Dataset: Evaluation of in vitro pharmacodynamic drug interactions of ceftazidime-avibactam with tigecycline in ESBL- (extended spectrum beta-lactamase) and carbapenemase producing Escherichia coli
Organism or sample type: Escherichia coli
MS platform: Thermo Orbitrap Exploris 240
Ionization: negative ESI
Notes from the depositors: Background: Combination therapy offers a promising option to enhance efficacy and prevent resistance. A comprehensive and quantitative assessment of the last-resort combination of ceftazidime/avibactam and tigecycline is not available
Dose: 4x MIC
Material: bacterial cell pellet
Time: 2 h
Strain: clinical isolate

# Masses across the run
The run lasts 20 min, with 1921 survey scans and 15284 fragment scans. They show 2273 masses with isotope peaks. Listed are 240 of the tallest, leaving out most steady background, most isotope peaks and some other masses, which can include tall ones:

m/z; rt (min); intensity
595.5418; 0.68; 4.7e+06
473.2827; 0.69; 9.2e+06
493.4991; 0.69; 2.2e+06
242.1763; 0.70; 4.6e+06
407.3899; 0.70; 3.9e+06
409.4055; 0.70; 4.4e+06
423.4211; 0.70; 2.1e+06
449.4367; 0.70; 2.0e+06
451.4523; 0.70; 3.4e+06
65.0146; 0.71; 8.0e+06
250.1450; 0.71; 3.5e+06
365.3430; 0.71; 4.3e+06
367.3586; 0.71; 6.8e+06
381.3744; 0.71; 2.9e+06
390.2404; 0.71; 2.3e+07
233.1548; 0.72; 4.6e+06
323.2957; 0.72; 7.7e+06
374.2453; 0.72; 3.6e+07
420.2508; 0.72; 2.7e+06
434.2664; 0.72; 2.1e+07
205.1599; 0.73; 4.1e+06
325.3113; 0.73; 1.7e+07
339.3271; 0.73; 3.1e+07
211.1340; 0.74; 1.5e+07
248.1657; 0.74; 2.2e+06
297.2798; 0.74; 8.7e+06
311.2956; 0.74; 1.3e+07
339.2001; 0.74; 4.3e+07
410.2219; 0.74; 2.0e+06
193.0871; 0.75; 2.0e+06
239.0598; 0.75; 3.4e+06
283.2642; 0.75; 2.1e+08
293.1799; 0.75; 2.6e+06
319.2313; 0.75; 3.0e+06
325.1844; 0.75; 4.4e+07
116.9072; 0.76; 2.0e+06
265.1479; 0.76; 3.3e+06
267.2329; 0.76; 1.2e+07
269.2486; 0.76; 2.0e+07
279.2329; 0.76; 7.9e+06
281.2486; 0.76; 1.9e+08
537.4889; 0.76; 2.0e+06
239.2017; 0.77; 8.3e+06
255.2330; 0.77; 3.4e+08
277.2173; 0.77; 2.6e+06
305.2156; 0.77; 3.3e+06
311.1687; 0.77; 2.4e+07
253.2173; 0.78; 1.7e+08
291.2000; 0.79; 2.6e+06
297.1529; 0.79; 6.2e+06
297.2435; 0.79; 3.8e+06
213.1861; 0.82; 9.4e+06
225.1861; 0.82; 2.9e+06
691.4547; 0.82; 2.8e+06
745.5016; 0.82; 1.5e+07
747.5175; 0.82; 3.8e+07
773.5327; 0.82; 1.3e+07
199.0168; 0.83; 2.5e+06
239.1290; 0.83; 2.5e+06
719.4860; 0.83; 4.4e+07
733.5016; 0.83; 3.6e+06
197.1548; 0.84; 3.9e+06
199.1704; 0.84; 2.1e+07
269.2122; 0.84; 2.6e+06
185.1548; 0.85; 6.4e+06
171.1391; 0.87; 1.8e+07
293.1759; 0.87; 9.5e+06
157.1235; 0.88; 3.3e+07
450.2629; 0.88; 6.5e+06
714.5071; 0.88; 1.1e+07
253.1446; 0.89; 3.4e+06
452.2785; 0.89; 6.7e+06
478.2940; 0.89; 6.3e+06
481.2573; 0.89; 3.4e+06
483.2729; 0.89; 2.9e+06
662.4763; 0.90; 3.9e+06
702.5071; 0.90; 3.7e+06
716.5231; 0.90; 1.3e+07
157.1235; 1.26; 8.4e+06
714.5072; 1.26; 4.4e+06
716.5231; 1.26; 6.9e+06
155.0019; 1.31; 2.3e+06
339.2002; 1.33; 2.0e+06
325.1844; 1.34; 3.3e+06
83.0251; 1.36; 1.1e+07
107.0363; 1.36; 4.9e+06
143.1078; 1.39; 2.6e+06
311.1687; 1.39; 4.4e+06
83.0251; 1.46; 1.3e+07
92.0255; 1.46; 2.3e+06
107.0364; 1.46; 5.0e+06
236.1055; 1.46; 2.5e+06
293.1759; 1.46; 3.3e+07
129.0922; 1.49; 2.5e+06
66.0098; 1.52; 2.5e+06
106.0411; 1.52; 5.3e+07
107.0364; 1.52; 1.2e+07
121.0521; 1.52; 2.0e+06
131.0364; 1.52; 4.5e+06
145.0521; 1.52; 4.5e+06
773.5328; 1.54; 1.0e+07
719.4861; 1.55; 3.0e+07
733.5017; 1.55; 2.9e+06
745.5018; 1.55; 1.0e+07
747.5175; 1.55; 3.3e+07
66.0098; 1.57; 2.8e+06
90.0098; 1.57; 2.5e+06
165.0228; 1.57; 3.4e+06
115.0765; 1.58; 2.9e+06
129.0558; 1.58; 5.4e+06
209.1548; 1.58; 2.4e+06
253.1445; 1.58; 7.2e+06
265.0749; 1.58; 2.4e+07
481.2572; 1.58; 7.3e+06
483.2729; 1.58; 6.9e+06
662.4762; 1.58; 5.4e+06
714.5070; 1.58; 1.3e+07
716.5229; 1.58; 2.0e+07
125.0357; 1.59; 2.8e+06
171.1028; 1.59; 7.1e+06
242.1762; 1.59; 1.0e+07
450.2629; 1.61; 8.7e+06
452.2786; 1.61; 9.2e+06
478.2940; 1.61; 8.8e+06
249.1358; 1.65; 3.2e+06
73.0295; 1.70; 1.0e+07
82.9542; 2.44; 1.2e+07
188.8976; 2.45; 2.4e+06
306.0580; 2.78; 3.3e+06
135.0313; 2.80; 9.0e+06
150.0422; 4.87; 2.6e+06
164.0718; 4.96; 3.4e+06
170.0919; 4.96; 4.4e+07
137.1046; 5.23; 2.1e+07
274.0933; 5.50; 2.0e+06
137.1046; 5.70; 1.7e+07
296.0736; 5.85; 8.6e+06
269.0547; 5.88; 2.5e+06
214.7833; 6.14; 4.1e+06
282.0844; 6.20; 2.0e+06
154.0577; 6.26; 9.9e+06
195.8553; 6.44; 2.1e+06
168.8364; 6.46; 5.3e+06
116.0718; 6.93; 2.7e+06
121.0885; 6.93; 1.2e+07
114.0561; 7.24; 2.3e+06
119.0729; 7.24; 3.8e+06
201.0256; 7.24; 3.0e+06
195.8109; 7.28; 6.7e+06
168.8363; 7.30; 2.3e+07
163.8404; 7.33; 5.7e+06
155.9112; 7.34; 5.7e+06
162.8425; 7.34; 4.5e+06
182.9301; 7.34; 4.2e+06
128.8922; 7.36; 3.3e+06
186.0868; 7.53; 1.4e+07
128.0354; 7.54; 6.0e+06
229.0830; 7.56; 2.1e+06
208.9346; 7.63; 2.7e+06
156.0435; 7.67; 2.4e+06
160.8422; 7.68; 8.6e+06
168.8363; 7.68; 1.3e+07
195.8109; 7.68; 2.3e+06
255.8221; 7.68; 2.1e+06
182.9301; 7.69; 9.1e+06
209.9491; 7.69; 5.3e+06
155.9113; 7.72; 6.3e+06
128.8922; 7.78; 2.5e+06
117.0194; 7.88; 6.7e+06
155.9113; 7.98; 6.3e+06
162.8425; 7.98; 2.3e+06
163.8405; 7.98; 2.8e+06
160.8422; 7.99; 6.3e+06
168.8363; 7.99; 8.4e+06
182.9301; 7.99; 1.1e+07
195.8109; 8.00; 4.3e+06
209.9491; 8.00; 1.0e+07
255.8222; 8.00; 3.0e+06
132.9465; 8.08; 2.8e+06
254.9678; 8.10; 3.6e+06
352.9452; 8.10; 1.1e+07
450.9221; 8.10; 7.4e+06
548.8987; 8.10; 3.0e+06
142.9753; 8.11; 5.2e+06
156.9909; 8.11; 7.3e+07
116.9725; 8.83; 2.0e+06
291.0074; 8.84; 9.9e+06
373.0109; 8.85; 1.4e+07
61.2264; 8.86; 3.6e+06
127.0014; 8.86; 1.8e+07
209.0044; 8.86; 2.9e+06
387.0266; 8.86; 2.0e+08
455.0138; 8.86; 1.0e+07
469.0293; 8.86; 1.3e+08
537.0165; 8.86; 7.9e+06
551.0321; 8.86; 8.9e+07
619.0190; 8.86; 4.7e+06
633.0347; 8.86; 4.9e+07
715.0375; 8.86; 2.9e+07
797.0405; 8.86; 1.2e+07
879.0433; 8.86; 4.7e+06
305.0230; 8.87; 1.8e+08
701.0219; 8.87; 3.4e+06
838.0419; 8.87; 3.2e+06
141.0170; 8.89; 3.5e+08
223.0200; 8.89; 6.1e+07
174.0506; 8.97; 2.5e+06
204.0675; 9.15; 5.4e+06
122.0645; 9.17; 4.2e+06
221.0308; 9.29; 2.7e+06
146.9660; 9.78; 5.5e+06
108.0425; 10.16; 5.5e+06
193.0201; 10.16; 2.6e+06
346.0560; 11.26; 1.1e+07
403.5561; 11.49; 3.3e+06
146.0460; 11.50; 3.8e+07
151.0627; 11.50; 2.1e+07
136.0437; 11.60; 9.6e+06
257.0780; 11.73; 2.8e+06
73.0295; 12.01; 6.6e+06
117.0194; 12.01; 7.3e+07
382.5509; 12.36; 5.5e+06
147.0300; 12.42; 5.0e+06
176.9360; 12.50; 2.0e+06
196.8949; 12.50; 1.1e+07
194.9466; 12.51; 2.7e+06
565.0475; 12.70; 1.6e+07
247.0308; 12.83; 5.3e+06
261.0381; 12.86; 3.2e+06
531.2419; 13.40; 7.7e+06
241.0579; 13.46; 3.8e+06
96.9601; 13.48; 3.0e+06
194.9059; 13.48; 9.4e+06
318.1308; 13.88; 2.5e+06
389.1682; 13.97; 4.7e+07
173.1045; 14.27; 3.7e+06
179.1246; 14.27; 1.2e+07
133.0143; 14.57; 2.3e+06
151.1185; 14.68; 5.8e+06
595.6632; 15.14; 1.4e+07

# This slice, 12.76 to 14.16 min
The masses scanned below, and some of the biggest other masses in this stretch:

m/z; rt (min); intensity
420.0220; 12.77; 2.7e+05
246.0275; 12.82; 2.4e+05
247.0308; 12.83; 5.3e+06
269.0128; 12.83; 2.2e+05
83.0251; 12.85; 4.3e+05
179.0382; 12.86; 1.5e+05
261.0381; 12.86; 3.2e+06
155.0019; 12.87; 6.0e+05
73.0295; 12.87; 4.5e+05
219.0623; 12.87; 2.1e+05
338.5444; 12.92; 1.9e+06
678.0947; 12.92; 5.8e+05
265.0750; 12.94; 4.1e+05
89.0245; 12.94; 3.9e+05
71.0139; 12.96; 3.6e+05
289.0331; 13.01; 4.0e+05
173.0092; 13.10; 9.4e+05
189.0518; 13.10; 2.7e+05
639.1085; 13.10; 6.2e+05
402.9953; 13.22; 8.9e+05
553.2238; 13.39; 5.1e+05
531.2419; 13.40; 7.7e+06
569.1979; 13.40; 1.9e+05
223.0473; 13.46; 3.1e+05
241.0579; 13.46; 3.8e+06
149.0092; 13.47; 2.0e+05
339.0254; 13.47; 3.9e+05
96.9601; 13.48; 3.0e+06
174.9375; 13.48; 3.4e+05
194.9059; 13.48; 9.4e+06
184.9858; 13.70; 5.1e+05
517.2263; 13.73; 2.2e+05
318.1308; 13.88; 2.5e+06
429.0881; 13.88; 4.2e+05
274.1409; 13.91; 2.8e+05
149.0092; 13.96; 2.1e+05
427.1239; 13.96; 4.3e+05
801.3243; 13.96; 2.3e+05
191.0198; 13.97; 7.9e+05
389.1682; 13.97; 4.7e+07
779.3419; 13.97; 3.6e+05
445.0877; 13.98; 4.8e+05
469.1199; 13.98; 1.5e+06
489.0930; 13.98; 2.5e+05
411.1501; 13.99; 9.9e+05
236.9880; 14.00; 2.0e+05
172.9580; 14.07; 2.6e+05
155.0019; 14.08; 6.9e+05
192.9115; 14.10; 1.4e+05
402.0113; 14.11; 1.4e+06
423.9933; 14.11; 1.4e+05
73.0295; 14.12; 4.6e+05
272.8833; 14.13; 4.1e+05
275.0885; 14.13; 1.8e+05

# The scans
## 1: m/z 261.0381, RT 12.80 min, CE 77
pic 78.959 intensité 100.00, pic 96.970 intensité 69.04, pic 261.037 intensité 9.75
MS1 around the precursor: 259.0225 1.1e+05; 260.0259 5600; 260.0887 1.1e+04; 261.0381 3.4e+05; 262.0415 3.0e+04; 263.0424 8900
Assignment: Likely Sorbitol-6-phosphate, O=P(O)(O)OCC(O)C(O)C(O)C(O)CO (C6H15O9P, [M-H]-). Estimated probability 0.79.
Peaks: 78.959 O3P- metaphosphate; 96.970 H2O4P- dihydrogen phosphate; 261.037 C6H14O9P- (precursor)
Possible structures for C6H15O9P [M-H]- (probability): 0.79 Sorbitol-6-phosphate, O=P(O)(O)OCC(O)C(O)C(O)C(O)CO; 0.21 something else

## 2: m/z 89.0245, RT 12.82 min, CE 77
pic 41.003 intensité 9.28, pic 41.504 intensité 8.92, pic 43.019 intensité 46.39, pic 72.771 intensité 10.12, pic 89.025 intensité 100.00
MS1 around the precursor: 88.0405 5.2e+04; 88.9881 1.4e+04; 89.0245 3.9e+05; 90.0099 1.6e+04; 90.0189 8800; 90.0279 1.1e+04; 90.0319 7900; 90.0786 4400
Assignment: Composition C3H5O3-; not identified further. Estimated probability 1.00.
Peaks: 41.003 C2HO- (loss of CH4O2); 43.019 C2H3O- (loss of CH2O2); 89.025 C3H5O3- (precursor)

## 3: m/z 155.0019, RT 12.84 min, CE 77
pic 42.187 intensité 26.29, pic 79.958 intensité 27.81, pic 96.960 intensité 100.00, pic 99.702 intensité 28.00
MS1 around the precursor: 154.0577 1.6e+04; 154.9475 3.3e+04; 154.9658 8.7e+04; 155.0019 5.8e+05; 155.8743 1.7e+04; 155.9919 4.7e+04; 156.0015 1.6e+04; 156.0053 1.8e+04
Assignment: Ion C3H7O5S-, likely [M-H]- of C3H8O5S; structure open. This scan alone may not settle the call. Estimated probability 0.80.
Peaks: 96.960 HO4S- (loss of C3H6O)

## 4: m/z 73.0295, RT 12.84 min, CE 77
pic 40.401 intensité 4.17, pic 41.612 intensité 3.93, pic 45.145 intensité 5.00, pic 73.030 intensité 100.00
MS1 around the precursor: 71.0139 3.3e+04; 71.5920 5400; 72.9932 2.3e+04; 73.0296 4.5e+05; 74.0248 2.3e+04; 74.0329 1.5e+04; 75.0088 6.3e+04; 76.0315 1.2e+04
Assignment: Composition C3H5O2-; not identified further. This scan alone may not settle the call.

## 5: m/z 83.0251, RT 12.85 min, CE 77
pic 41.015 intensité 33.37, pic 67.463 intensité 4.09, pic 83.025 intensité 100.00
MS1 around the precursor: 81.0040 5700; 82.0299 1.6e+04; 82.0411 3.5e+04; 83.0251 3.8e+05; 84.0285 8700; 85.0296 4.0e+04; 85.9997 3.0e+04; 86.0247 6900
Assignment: Ion C3H3N2O-, likely [M-H]- of C3H4N2O; structure open. This scan alone may not settle the call. Estimated probability 0.73.
Possible structures for C3H4N2O [M-H]- (probability): 0.26 1,3-Dihydroimidazol-2-one, O=c1[nH]cc[nH]1; 0.03 Cyanoacetamide, N#CCC(N)=O; 0.71 something else

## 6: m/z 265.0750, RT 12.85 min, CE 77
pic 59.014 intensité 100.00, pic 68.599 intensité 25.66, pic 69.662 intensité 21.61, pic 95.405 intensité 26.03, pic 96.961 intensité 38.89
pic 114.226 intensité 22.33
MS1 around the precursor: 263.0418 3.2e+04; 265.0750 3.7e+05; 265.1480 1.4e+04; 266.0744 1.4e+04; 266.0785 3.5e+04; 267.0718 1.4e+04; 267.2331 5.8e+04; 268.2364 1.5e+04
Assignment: Ion C10H17O6S-, likely [M-H]- of C10H18O6S; structure open. This scan alone may not settle the call. Estimated probability 0.71.
Peaks: 59.014 C2H3O2-; 96.961 HO4S-

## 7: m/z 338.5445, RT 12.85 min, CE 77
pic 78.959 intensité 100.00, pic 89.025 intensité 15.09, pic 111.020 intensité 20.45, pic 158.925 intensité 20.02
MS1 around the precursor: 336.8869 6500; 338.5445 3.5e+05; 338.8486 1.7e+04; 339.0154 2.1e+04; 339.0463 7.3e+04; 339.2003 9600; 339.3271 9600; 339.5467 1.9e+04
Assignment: Reads as inorganic or metal-containing ion. Estimated probability 0.80.

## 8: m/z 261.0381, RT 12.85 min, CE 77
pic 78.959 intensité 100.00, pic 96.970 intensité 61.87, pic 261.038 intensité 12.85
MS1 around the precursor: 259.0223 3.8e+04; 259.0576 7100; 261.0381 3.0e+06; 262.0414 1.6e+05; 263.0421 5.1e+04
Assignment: Likely Sorbitol-6-phosphate, O=P(O)(O)OCC(O)C(O)C(O)C(O)CO (C6H15O9P, [M-H]-). Estimated probability 0.79.
Peaks: 78.959 O3P- metaphosphate; 96.970 H2O4P- dihydrogen phosphate; 261.038 C6H14O9P- (precursor)
Possible structures for C6H15O9P [M-H]- (probability): 0.79 Sorbitol-6-phosphate, O=P(O)(O)OCC(O)C(O)C(O)C(O)CO; 0.21 something else

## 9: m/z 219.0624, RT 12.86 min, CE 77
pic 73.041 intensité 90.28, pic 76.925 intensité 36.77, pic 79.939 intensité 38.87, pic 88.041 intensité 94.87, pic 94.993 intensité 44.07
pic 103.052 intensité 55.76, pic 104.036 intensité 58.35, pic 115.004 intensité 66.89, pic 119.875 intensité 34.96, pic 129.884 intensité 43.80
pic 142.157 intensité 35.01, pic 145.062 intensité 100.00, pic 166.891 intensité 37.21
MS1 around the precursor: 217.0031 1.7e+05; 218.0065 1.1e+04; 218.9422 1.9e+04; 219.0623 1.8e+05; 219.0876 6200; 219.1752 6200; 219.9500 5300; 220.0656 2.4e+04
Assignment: Ion C7H11N2O6-, likely [M-H]- of C7H12N2O6; structure open. Estimated probability 0.74. Class: Carboxylic acids and derivatives.
Peaks: 73.041 C2H5N2O-; 88.041 C3H6NO2-; 103.052 C3H7N2O2-; 104.036 C3H6NO3-; 115.004 C4H3O4-; 145.062 C5H9N2O3- (loss of C2H2O3)
Possible structures for C7H12N2O6 [M-H]- (probability): 0.35 H-ser-asp-oh, NC(CO)C(=O)NC(CC(=O)O)C(=O)O; 0.05 2-[(2-amino-2-carboxyethyl)amino]butanedioic acid, NC(CNC(CC(=O)O)C(=O)O)C(=O)O; 0.03 O=C(O)CC(NC(=O)CNCO)C(=O)O (in silico); 0.57 something else

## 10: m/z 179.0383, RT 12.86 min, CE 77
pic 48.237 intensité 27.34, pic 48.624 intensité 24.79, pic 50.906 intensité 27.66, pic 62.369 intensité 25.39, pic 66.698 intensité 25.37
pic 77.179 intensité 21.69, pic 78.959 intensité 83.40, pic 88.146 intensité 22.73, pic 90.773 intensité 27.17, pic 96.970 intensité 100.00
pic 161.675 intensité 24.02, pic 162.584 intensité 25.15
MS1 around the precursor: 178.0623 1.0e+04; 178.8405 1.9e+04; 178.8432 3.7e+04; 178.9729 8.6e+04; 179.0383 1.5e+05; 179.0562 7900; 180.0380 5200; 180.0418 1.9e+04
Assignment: Best ion formula, uncertain: C6H11O4S-. Another ion of the same compound would help confirm this. Much of the strong signal is not assigned to this ion. The spectrum may be mixed.

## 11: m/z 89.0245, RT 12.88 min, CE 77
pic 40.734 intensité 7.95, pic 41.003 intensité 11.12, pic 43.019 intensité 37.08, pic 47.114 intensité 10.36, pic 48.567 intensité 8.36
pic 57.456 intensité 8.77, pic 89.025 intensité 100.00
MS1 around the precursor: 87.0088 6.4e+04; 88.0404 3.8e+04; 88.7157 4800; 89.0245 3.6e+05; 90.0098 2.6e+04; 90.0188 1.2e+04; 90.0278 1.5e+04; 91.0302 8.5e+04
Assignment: Composition C3H5O3-; not identified further. Estimated probability 1.00.
Peaks: 41.003 C2HO- (loss of CH4O2); 43.019 C2H3O- (loss of CH2O2); 89.025 C3H5O3- (precursor)

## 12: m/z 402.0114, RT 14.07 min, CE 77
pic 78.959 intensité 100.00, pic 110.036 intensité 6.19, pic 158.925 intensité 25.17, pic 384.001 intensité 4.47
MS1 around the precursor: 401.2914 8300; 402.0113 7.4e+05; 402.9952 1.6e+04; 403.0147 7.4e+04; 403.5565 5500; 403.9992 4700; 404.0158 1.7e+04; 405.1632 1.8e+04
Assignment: C9H15N3O11P2, seen as [M-H]-. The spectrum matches Cytidine 5'-diphosphate, N=c1ccn(C2OC(COP(=O)(O)OP(=O)(O)O)C(O)C2O)c(O)n1 (MSI level 2). Class: Pyrimidine nucleotides.
Peaks: 78.959 O3P- metaphosphate; 110.036 C4H4N3O- (piece *n1ccc(=N)nc1O)

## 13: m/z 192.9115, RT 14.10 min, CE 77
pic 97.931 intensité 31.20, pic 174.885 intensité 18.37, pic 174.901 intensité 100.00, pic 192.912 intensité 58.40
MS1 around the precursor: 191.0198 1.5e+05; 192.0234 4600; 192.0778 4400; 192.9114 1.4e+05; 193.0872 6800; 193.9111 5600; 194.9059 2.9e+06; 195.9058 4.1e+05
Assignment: Reads as inorganic or metal-containing ion. Estimated probability 0.80.

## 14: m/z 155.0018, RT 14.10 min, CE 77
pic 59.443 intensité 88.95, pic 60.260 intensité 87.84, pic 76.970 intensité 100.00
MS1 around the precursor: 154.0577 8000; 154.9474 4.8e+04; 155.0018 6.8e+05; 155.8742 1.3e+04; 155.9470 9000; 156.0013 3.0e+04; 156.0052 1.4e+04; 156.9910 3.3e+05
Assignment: Composition C3H7O5S-; not identified further. This scan alone may not settle the call.

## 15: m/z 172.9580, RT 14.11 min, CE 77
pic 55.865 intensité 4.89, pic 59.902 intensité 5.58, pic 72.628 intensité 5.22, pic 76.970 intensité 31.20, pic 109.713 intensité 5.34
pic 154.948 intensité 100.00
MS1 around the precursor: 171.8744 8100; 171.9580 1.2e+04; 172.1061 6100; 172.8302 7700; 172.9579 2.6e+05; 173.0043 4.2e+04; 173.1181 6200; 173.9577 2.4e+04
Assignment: Best ion formula, uncertain: C2H5O5S2-. This scan alone may not settle the call. Estimated probability 0.88.
Peaks: 76.970 CHO2S- (loss of CH4O3S); 154.948 C2H3O4S2- (loss of H2O)

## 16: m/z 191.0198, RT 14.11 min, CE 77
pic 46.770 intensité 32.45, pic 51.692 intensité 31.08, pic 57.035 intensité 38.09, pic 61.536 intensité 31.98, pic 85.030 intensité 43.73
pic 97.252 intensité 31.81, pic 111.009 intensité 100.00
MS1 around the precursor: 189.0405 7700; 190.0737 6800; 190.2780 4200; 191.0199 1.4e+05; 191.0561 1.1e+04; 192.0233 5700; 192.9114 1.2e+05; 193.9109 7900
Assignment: Tentatively Citric acid, O=C(O)CC(O)(CC(=O)O)C(=O)O or a related isomer (C6H8O7, [M-H]-). Estimated probability 0.52.
Peaks: 57.035 C3H5O-; 85.030 C4H5O2-; 111.009 C5H3O3- (loss of CH4O4)
Possible structures for C6H8O7 [M-H]- (probability): 0.41 Citric acid, O=C(O)CC(O)(CC(=O)O)C(=O)O; 0.10 Glucaro-1,4-lactone, O=C1OC(C(O)C(=O)O)C(O)C1O; 0.04 Isocitric acid, O=C(O)CC(C(=O)O)C(O)C(=O)O; 0.45 something else

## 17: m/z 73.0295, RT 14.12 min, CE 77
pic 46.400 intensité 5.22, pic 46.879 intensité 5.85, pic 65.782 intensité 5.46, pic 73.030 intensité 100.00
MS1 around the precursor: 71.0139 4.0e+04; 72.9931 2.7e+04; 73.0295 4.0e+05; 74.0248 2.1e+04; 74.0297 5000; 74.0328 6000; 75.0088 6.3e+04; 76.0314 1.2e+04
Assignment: Composition C3H5O2-; not identified further. This scan alone may not settle the call.

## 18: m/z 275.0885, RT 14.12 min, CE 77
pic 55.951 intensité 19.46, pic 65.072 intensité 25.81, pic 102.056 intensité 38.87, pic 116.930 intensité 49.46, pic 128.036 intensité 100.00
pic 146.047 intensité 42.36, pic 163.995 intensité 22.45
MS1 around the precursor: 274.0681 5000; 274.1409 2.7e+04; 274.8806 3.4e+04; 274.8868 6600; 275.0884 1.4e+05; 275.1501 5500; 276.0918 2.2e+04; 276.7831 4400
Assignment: Composition C10H15N2O7-; not identified further. Estimated probability 0.97. Class: Carboxylic acids and derivatives. This scan alone may not settle the call.
Peaks: 102.056 C4H8NO2-; 128.036 C5H6NO3-; 146.047 C5H8NO4-

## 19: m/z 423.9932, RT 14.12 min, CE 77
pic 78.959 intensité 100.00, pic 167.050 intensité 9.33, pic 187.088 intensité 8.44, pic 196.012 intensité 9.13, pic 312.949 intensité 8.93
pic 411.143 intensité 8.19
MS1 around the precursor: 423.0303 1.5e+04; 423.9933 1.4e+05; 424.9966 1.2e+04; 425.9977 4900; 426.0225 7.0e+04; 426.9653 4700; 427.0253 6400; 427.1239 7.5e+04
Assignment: Elutes with scan 12, and together they fit one molecule, C9H15N3O11P2, as [M-H]- there and [M+Na-2H]- here. [M+Na-2H]- of C9H15N3O11P2; best candidate, uncertain: Cytidine 5'-diphosphate, N=c1ccn(C2OC(COP(=O)(O)OP(=O)(O)O)C(O)C2O)c(O)n1. Another ion of the same compound would help confirm this. Estimated probability 0.57.
Peaks: 78.959 O3P-

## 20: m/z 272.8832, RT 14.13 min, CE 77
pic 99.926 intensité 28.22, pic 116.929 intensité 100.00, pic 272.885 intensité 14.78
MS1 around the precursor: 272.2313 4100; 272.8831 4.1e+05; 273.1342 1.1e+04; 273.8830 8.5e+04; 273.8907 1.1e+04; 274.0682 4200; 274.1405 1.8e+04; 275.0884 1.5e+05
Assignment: Reads as inorganic or metal-containing ion. Estimated probability 0.65.

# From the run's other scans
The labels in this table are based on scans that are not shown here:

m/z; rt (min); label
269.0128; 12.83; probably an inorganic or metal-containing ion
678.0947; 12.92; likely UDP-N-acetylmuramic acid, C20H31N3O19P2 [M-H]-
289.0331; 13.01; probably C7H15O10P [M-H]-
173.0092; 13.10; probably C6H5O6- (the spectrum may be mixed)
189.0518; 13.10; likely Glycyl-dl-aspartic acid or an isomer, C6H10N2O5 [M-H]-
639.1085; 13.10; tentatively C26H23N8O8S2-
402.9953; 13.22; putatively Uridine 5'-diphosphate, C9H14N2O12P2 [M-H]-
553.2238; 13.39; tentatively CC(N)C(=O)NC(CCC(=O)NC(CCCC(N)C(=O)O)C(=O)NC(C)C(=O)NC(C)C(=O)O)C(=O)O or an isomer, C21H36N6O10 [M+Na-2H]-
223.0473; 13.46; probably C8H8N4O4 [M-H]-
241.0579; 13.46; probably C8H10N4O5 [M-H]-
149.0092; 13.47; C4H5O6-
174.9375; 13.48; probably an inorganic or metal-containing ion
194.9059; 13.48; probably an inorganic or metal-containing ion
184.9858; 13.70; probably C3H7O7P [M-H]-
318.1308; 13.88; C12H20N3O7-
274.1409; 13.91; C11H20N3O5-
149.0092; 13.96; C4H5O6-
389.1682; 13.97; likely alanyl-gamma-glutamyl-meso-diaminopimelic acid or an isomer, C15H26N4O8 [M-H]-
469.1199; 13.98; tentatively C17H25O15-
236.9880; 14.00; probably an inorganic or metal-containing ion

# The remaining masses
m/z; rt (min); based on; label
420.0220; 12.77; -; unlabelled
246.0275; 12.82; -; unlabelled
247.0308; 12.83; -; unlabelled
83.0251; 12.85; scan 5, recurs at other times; probably C3H4N2O [M-H]- (perhaps background, or a peak's tail)
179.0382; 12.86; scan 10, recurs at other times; tentatively C6H11O4S- (the spectrum may be mixed) (perhaps background, or a peak's tail)
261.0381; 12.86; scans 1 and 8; likely Sorbitol-6-phosphate, C6H15O9P [M-H]-
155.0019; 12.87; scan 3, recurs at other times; probably C3H8O5S [M-H]- (perhaps background, or a peak's tail)
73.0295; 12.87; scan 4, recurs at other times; probably C3H5O2- (perhaps background, or a peak's tail)
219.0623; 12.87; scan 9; probably C7H12N2O6 [M-H]-
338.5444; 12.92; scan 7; probably an inorganic or metal-containing ion
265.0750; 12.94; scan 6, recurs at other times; probably C10H18O6S [M-H]- (perhaps background, or a peak's tail)
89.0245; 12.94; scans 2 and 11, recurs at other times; C3H5O3- (perhaps background, or a peak's tail)
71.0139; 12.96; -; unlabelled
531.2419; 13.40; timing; probably [M-H]- of the molecule that gives 553.2238 (C21H36N6O10)
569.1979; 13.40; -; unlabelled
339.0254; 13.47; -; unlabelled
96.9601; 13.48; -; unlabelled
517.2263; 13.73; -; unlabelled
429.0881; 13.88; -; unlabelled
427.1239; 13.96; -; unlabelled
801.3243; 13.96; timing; probably [2M+Na-2H]- of the molecule that gives 389.1682 (C15H26N4O8)
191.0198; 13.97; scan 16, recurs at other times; tentatively Citric acid or an isomer, C6H8O7 [M-H]- (perhaps background, or a peak's tail)
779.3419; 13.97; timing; probably [2M-H]- of the molecule that gives 389.1682 (C15H26N4O8)
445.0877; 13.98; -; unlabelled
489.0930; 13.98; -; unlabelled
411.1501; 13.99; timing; probably [M+Na-2H]- of the molecule that gives 389.1682 (C15H26N4O8)
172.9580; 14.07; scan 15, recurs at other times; tentatively C2H5O5S2- (perhaps background, or a peak's tail)
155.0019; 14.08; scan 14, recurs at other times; probably C3H7O5S- (perhaps background, or a peak's tail)
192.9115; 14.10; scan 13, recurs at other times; probably an inorganic or metal-containing ion (perhaps background, or a peak's tail)
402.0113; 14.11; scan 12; putatively Cytidine 5'-diphosphate, C9H15N3O11P2 [M-H]-
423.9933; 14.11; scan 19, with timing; probably [M+Na-2H]- of the molecule that gives 402.0113 (putatively Cytidine 5'-diphosphate)
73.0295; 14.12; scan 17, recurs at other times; probably C3H5O2- (perhaps background, or a peak's tail)
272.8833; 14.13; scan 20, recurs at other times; probably an inorganic or metal-containing ion (perhaps background, or a peak's tail)
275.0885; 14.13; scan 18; probably C10H15N2O7-

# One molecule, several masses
- At 13.39 min, 2 masses probably come from one molecule, tentatively CC(N)C(=O)NC(CCC(=O)NC(CCCC(N)C(=O)O)C(=O)NC(C)C(=O)NC(C)C(=O)O)C(=O)O or an isomer (C21H36N6O10): 553.2238 [M+Na-2H]- and 531.2419 [M-H]-.
- At 13.97 min, 4 masses probably come from one molecule, likely alanyl-gamma-glutamyl-meso-diaminopimelic acid or an isomer (C15H26N4O8): 389.1682 [M-H]-, 411.1501 [M+Na-2H]-, 779.3419 [2M-H]- and 801.3243 [2M+Na-2H]-.
- At 14.11 min, 2 masses probably come from one molecule, putatively Cytidine 5'-diphosphate (C9H15N3O11P2): 402.0113 [M-H]- and 423.9933 [M+Na-2H]-.